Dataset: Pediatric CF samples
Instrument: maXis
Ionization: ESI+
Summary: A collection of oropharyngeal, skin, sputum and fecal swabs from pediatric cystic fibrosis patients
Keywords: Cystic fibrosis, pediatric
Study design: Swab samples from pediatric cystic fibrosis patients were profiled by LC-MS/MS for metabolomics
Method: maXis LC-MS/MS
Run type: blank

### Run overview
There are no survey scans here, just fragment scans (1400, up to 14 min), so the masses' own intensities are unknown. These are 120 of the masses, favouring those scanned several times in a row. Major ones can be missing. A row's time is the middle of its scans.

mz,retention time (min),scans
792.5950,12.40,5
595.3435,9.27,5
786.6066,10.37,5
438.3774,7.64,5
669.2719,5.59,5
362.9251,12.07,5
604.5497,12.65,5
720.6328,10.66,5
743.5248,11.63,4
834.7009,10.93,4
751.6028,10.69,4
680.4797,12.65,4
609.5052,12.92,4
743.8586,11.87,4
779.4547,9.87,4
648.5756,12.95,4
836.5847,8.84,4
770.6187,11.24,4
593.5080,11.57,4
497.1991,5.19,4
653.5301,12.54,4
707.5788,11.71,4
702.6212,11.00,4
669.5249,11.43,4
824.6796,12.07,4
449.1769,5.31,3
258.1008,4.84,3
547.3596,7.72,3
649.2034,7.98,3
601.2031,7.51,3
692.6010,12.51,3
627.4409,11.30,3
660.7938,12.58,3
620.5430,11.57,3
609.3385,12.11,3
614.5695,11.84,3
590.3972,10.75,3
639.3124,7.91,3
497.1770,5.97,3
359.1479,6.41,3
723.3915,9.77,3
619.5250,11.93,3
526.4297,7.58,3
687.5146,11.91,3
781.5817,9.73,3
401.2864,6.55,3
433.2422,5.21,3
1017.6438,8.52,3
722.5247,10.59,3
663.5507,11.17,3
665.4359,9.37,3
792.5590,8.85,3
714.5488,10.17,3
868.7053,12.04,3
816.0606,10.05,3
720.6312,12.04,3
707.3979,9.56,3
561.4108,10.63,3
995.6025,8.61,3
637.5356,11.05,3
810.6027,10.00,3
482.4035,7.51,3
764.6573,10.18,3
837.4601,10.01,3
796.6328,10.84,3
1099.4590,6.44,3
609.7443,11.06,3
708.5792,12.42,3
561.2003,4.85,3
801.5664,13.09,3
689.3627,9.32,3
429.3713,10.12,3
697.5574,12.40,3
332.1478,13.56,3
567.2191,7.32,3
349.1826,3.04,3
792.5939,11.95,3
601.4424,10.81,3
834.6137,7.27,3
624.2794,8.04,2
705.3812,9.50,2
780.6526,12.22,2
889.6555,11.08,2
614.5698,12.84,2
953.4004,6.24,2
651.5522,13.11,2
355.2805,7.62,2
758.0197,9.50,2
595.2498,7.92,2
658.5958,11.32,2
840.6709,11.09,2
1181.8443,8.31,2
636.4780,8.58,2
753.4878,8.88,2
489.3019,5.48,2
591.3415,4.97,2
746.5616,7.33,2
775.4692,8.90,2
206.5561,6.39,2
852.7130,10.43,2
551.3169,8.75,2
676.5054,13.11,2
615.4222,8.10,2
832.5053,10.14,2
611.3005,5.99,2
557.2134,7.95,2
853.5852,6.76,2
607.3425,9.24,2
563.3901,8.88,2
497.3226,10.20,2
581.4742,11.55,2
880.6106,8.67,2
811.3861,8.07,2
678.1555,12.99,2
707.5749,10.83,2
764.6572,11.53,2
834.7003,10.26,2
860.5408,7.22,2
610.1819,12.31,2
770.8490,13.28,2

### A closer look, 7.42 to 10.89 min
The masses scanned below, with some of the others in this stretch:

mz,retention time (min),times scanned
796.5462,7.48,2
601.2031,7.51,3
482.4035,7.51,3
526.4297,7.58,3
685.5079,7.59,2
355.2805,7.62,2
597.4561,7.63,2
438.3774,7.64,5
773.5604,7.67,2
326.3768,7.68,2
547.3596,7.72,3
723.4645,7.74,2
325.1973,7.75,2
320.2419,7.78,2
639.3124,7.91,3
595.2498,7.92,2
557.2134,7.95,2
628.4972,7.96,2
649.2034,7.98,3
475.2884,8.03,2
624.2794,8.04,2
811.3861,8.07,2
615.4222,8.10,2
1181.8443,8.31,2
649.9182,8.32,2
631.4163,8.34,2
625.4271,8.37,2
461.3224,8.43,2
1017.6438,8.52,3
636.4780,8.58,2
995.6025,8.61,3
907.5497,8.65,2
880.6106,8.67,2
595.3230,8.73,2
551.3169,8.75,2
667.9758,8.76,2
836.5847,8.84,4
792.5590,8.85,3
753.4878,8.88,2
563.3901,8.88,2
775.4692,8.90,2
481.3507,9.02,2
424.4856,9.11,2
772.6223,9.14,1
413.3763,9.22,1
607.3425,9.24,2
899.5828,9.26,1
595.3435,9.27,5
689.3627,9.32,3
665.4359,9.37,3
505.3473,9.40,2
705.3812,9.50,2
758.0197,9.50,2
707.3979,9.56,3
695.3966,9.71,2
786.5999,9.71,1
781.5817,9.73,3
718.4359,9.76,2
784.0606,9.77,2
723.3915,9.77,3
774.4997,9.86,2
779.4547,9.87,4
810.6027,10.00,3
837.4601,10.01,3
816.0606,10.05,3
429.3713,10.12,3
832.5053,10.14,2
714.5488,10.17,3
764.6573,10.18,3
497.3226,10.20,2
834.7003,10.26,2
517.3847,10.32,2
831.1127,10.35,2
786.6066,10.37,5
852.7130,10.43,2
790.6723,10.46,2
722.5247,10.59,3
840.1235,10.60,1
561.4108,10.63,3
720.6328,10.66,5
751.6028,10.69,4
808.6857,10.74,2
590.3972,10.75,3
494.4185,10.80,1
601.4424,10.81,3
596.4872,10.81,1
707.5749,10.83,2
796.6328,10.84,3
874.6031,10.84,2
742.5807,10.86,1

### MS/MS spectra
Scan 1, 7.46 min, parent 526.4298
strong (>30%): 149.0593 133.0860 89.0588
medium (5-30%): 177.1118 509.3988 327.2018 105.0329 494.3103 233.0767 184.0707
Best ion formula, uncertain: C27H60NO8+. Estimated probability 0.60.
Peak assignments:
- 105.0329 C7H5O+
- 149.0593 C9H9O2+
- 327.2018 C14H31O8+
Structure candidates for C27H56O8 [M+NH4]+, most likely first:
- CCCCCCCCCCCCCOCCOCCOCCOCCOCCOCCOCCO: 0.27
- CC(C)CCCCCCCCCCOCCOCCOCCOCCOCCOCCOCCO: 0.10
- something else: 0.63

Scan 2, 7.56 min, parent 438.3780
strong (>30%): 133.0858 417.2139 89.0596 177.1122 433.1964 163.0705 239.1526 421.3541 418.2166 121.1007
Best ion formula, uncertain: C23H52NO6+. Much of the strong signal is not assigned to this ion.

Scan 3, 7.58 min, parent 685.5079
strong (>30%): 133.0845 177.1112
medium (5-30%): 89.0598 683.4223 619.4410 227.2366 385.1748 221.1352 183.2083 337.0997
Best ion formula, uncertain: C35H73O12+. Estimated probability 0.66. Likely class: Organooxygen compounds.
Peak assignments:
- 89.0598 C4H9O2+
- 133.0845 C6H13O3+
- 177.1112 C8H17O4+
- 227.2366 C15H31O+
- 619.4410 C33H63O10+
Structure candidates for C35H72O12 [M+H]+, most likely first:
- CCCCCCCCCCCCCOCCOCCOCCOCCOCCOCCOCCOCCOCCOCCOCCO: 0.13
- CC(C)CCCCCCCCCCOCCOCCOCCOCCOCCOCCOCCOCCOCCOCCOCCO: 0.06
- something else: 0.81

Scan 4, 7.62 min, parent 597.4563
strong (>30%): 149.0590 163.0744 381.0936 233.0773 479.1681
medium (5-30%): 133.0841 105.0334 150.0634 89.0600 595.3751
Best ion formula, uncertain: C31H65O10+. This scan alone may not settle the call. Estimated probability 0.80.
Peak assignments:
- 89.0600 C4H9O2+
- 105.0334 C7H5O+
- 149.0590 C9H9O2+
- 163.0744 C10H11O2+
Structure candidates for C31H64O10 [M+H]+, most likely first:
- CCCCCCCCCCCCCOCCOCCOCCOCCOCCOCCOCCOCCOCCO: 0.10
- something else: 0.90

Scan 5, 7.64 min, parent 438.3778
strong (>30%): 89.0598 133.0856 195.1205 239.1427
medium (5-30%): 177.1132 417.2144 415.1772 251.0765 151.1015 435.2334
Best ion formula, uncertain: C23H52NO6+.

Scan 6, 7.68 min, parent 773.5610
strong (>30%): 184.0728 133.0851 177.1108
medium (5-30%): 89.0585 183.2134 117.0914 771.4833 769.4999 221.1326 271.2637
Fragments with one fitting formula: 117.0914 C6H13O2+. No confident formula. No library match.

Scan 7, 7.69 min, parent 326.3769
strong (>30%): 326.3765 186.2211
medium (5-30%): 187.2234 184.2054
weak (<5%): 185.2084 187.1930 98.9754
Didecyl-dimethylammonium, CCCCCCCCCC[N+](C)(C)CCCCCCCCCC or a close isomer (C22H48N, [M]+). Estimated probability 0.96. Likely class: Organonitrogen compounds.
Peak assignments:
- 184.2054 C12H26N+
- 186.2211 C12H28N+
- 326.3765 C22H48N+ precursor

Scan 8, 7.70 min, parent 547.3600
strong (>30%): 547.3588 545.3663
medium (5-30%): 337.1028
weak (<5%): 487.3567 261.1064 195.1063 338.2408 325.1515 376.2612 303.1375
Best ion formula, uncertain: C27H56KO8+. Another ion of the same compound would help confirm this.

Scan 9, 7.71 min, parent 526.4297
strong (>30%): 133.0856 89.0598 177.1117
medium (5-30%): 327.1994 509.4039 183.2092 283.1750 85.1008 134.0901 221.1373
Ion C27H60NO8+, likely [M+NH4]+ of C27H56O8; structure open. Estimated probability 0.95. Likely class: Organooxygen compounds.
Peak assignments:
- 85.1008 C6H13+
- 183.2092 C13H27+
- 283.1750 C12H27O7+
- 327.1994 C14H31O8+
- 509.4039 C27H57O8+ (loss of NH3)
Structure candidates for C27H56O8 [M+NH4]+, most likely first:
- CCCCCCCCCCCCCOCCOCCOCCOCCOCCOCCOCCO: 0.19
- CCCCCCCCCCCC(C)OCCOCCOCCOCCOCCOCCOCCO (in silico): 0.10
- something else: 0.71

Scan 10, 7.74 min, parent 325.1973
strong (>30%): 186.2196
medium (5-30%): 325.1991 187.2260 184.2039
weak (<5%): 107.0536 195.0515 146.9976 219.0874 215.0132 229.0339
Best ion formula, uncertain: C16H30NaO5+. Another ion of the same compound would help confirm this. Much of the strong signal is not assigned to this ion.

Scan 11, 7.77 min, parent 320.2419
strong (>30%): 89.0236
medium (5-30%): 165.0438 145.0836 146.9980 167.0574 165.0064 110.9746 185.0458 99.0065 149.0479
Best ion formula, uncertain: C16H34NO5+. This scan alone may not settle the call.

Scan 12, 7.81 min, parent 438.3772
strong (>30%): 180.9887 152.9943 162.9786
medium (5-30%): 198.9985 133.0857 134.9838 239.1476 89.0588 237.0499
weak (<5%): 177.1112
Ion C23H52NO6+, likely [M+NH4]+ of C23H48O6; structure open. Much of the strong signal is not assigned to this ion.

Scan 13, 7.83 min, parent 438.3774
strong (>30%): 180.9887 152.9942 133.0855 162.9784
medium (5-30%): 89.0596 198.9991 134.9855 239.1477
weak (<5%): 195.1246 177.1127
Ion C23H52NO6+, likely [M+NH4]+ of C23H48O6; structure open. Much of the strong signal is not assigned to this ion.

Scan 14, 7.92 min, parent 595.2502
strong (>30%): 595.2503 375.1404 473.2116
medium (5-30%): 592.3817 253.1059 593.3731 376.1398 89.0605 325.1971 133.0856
Best ion formula, uncertain: C31H40NaO10+. Estimated probability 0.78.
Peak assignments:
- 133.0856 C6H13O3+
- 253.1059 C13H17O5+
- 325.1971 C16H30NaO5+
- 375.1404 C18H24NaO7+
- 473.2116 C24H34NaO8+
- 595.2503 C31H40NaO10+ precursor
Structure candidates for C31H40O10 [M+Na]+, most likely first:
- COC1=C2C(C)C(O)CC(O)(C(OC(=O)c3ccccc3)C3C4(OC(C)=O)COC4CC(OC)C3(C)C1=O)C2(C)C: 0.10
- something else: 0.90

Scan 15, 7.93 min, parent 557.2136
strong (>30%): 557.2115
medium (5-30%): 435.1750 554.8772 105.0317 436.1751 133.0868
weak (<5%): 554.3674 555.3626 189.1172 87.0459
No confident formula. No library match.

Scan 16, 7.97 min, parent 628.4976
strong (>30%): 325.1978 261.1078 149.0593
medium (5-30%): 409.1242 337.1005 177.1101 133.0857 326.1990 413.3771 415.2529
Best ion formula, uncertain: C32H70NO10+. This spectrum alone may not be enough to confirm it.

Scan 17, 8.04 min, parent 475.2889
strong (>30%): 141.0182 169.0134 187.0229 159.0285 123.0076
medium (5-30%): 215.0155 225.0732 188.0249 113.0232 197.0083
Ion C24H43O9+, likely [M+H]+ of C24H42O9; structure open. Estimated probability 0.94. Likely class: Carboxylic acids and derivatives.
Peak assignments:
- 113.0232 C5H5O3+
- 141.0182 C6H5O4+
- 159.0285 C6H7O5+
- 169.0134 C7H5O5+
- 187.0229 C7H7O6+
- 197.0083 C8H5O6+
Structure candidates for C24H42O9 [M+H]+, most likely first:
- CCCCOC(=O)CC(C(=O)OCCCC)C(C(=O)OCCCC)C(O)C(=O)OCCCC (in silico): 0.12
- something else: 0.88

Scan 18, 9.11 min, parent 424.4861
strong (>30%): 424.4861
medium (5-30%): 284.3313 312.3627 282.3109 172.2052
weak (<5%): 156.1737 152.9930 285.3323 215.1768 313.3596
Ion formula C29H62N+; adduct and structure open. Estimated probability 0.95. Likely class: Organonitrogen compounds.
Peak assignments:
- 156.1737 C10H22N+
- 172.2052 C11H26N+
- 284.3313 C19H42N+
- 312.3627 C21H46N+
- 424.4861 C29H62N+ precursor
Structure candidates, most likely first:
- didecyl-methyl-octylazanium, CCCCCCCCCC[N+](C)(CCCCCCCC)CCCCCCCCCC as [M]+: 0.20
- N-(2-ethylhexyl)-N-(2-propylheptyl)undecan-1-amine, CCCCCCCCCCCN(CC(CC)CCCC)CC(CCC)CCCCC as [M+H]+: 0.04
- CCCCCC(CCC)CCN(CCC(C)CCCC(C)C)CC(CC)CCCC as [M+H]+: 0.04
- something else: 0.72

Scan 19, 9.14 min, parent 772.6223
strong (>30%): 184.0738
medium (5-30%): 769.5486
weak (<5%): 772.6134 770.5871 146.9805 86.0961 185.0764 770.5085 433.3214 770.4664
Best ion formula, uncertain: C44H87NO7P+.

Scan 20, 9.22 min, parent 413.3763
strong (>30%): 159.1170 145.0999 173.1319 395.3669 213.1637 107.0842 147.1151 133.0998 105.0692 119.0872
Ion formula C29H49O+; adduct and structure open. Estimated probability 1.00. Likely class: Steroids and steroid derivatives.
Peak assignments:
- 105.0692 C8H9+
- 145.0999 C11H13+
- 159.1170 C12H15+
- 173.1319 C13H17+
- 213.1637 C16H21+
- 395.3669 C29H47+ (loss of H2O)

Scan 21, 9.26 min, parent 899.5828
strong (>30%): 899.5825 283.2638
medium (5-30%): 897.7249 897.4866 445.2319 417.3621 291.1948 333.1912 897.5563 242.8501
No confident formula. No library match.

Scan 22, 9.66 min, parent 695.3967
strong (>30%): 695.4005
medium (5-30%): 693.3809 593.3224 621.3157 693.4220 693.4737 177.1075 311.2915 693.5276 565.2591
Formula only (level 4): C40H48F2N8O, [M+H]+.
Peak assignments:
- 311.2915 C16H35N6+
- 565.2591 C32H31F2N8+
- 621.3157 C37H39F2N6O+ (loss of C3H10N2)
- 695.4005 C40H49F2N8O+ precursor

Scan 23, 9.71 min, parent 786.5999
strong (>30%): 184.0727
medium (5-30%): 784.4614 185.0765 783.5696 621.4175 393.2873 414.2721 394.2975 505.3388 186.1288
Fragments are those of a phosphatidylcholine. Mass fits PC 36:2, C44H84NO8P, as [M+H]+. Only the total of carbons and double bonds is known.
Peak assignments:
- 184.0727 C5H15NO4P+
- 393.2873 C23H39NO4+•

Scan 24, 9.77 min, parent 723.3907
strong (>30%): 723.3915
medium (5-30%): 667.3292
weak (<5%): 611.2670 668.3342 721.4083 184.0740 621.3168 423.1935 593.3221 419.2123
Precursor ion composition C41H49F2N8O2+; no structure assigned.
Peak assignments:
- 611.2670 C33H33F2N8O2+
- 667.3292 C37H41F2N8O2+ (loss of C4H8)
- 723.3915 C41H49F2N8O2+ precursor

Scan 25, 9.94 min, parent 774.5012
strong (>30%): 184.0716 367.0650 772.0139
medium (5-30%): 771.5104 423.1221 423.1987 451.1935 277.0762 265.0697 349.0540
Level 3: PC 36:8 | C44H72NO8P | [M+H]+.

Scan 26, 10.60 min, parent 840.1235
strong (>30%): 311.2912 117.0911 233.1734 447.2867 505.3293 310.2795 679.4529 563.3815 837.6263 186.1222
Fragments with one fitting formula: 117.0911 C6H13O2+. No confident formula. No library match.

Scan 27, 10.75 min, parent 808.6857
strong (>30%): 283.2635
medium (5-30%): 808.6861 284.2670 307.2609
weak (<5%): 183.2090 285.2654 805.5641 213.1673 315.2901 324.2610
Best ion formula, uncertain: C45H94NO10+. Estimated probability 0.59.
Peak assignments:
- 283.2635 C18H35O2+
- 307.2609 C20H35O2+
- 808.6861 C45H94NO10+ precursor
Structure candidates for C45H90O10 [M+NH4]+, most likely first:
- CCCCCCCCCCCCCCCC(=O)OCCOCCOCCOCCOCCOCCOCCOCCOCCCCCCCCCCCCC: 0.48
- something else: 0.52

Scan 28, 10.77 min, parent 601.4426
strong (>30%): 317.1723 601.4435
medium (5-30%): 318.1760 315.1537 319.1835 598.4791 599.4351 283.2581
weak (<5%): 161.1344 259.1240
Best ion formula, uncertain: C37H61O6+. This scan alone may not settle the call. Estimated probability 0.72.
Peak assignments:
- 317.1723 C19H25O4+
- 601.4435 C37H61O6+ precursor

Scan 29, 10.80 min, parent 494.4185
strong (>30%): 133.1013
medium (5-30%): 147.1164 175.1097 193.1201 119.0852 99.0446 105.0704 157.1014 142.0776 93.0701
Ion C30H56NO4+, likely [M+NH4]+ of C30H52O4; structure open. This scan alone may not settle the call. Estimated probability 0.74.
Peak assignments:
- 93.0701 C7H9+
- 99.0446 C5H7O2+
- 105.0704 C8H9+
- 119.0852 C9H11+
- 133.1013 C10H13+
- 147.1164 C11H15+
- 157.1014 C12H13+

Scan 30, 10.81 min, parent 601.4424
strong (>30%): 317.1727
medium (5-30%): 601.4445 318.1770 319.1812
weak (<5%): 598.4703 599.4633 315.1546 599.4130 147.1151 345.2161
Best ion formula, uncertain: C37H61O6+. This scan alone may not settle the call. Estimated probability 0.70.
Peak assignments:
- 317.1727 C19H25O4+
- 601.4445 C37H61O6+ precursor

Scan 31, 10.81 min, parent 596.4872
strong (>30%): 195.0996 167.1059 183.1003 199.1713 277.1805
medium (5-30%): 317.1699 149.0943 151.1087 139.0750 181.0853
Best ion formula, uncertain: C35H66NO6+. Much of the strong signal is not assigned to this ion.

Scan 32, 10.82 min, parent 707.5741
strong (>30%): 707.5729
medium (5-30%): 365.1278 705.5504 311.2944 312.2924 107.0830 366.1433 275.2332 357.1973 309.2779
No confident formula. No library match.

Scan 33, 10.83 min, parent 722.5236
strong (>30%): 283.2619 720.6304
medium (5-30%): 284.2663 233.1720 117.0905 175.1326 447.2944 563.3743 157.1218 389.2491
Fragments with one fitting formula: 157.1218 C9H17O2+. No confident formula. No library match.

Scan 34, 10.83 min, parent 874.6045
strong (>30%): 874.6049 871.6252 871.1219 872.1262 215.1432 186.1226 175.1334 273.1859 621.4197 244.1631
No confident formula. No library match.

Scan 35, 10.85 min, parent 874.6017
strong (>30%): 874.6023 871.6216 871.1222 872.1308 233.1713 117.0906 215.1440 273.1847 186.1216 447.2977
Fragments with one fitting formula: 117.0906 C6H13O2+. No confident formula. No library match.

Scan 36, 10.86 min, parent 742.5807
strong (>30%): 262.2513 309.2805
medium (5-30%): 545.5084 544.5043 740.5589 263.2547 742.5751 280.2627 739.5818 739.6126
Probably HexCer 36:2;O3, C42H79NO9, as [M+H]+. Estimated probability 0.74.
Peak assignments:
- 262.2513 C18H32N+
- 280.2627 C18H34NO+
- 545.5084 C40H65+
- 742.5751 C42H80NO9+ precursor

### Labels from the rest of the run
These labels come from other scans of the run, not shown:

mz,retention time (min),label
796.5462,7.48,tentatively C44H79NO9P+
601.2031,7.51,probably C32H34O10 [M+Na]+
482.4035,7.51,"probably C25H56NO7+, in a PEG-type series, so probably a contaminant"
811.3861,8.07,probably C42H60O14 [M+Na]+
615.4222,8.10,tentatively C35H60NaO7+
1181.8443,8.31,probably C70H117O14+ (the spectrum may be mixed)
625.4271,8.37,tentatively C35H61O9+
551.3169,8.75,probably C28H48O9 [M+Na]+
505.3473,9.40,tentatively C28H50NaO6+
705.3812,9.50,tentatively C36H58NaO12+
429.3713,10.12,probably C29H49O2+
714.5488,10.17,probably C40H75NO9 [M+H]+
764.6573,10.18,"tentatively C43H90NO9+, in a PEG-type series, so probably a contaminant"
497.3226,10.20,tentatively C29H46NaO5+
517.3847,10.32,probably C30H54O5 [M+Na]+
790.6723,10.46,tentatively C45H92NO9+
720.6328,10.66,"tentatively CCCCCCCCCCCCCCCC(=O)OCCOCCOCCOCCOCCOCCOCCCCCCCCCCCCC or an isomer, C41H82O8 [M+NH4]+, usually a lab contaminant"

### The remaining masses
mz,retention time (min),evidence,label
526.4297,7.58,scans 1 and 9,"probably C27H56O8 [M+NH4]+, in a PEG-type series, so probably a contaminant"
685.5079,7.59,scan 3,tentatively C35H73O12+
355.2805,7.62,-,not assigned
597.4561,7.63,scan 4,tentatively C31H65O10+
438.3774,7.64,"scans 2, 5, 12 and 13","probably C23H48O6 [M+NH4]+ (the spectrum may be mixed), in a PEG-type series, so probably a contaminant"
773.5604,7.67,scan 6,not assigned
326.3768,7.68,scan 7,"Didecyl-dimethylammonium or an isomer, C22H48N [M]+, usually a lab contaminant"
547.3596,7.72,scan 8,"tentatively C27H56KO8+, in a PEG-type series, so probably a contaminant"
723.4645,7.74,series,"probably an ethoxylated polymer, in a series with steps of C2H4O"
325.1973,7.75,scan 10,tentatively C16H30NaO5+ (the spectrum may be mixed)
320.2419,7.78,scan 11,tentatively C16H34NO5+
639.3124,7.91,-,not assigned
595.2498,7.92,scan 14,tentatively C31H40NaO10+
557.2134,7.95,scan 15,not assigned
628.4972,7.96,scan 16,tentatively C32H70NO10+
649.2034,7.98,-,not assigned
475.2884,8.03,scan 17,probably C24H42O9 [M+H]+
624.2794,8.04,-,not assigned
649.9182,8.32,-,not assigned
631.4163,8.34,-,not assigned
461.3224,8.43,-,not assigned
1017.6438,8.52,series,"probably an ethoxylated polymer, in a series with steps of C2H4O"
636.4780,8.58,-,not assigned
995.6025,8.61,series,"probably an ethoxylated polymer, in a series with steps of C2H4O"
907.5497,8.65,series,"probably an ethoxylated polymer, in a series with steps of C2H4O"
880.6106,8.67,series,"probably an ethoxylated polymer, in a series with steps of C2H4O"
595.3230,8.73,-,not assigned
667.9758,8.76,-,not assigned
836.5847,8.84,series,"probably an ethoxylated polymer, in a series with steps of C2H4O"
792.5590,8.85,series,"probably an ethoxylated polymer, in a series with steps of C2H4O"
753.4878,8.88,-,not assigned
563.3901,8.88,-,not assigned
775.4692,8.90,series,"probably an ethoxylated polymer, in a series with steps of C2H4O"
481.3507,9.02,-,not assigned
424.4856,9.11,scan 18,C29H62N+
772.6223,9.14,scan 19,tentatively C44H87NO7P+
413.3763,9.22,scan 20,C29H49O+
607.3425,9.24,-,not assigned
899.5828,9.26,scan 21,not assigned
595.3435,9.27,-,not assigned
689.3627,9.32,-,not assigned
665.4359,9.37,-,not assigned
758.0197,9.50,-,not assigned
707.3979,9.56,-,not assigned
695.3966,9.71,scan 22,probably C40H48F2N8O [M+H]+
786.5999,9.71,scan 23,"PC 36:2, C44H84NO8P [M+H]+"
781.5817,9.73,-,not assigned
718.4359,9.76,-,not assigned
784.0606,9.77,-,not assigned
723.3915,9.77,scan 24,C41H49F2N8O2+
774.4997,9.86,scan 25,"PC 36:8, C44H72NO8P [M+H]+"
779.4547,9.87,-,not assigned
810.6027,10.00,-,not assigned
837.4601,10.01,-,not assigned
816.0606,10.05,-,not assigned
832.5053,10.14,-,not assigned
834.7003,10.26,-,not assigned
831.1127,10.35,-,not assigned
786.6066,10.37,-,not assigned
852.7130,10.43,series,"probably an ethoxylated polymer, in a series with steps of C2H4O"
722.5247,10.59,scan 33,not assigned
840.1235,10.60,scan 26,not assigned
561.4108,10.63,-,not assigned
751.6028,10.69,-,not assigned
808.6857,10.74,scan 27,"tentatively C45H94NO10+, in a PEG-type series, so probably a contaminant"
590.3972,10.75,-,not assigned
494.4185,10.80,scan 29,probably C30H52O4 [M+NH4]+
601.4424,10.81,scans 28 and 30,tentatively C37H61O6+
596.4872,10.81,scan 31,tentatively C35H66NO6+ (the spectrum may be mixed)
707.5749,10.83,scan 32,not assigned
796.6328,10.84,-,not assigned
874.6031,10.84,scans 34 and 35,not assigned
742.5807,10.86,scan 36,"likely HexCer 36:2;O3, C42H79NO9 [M+H]+"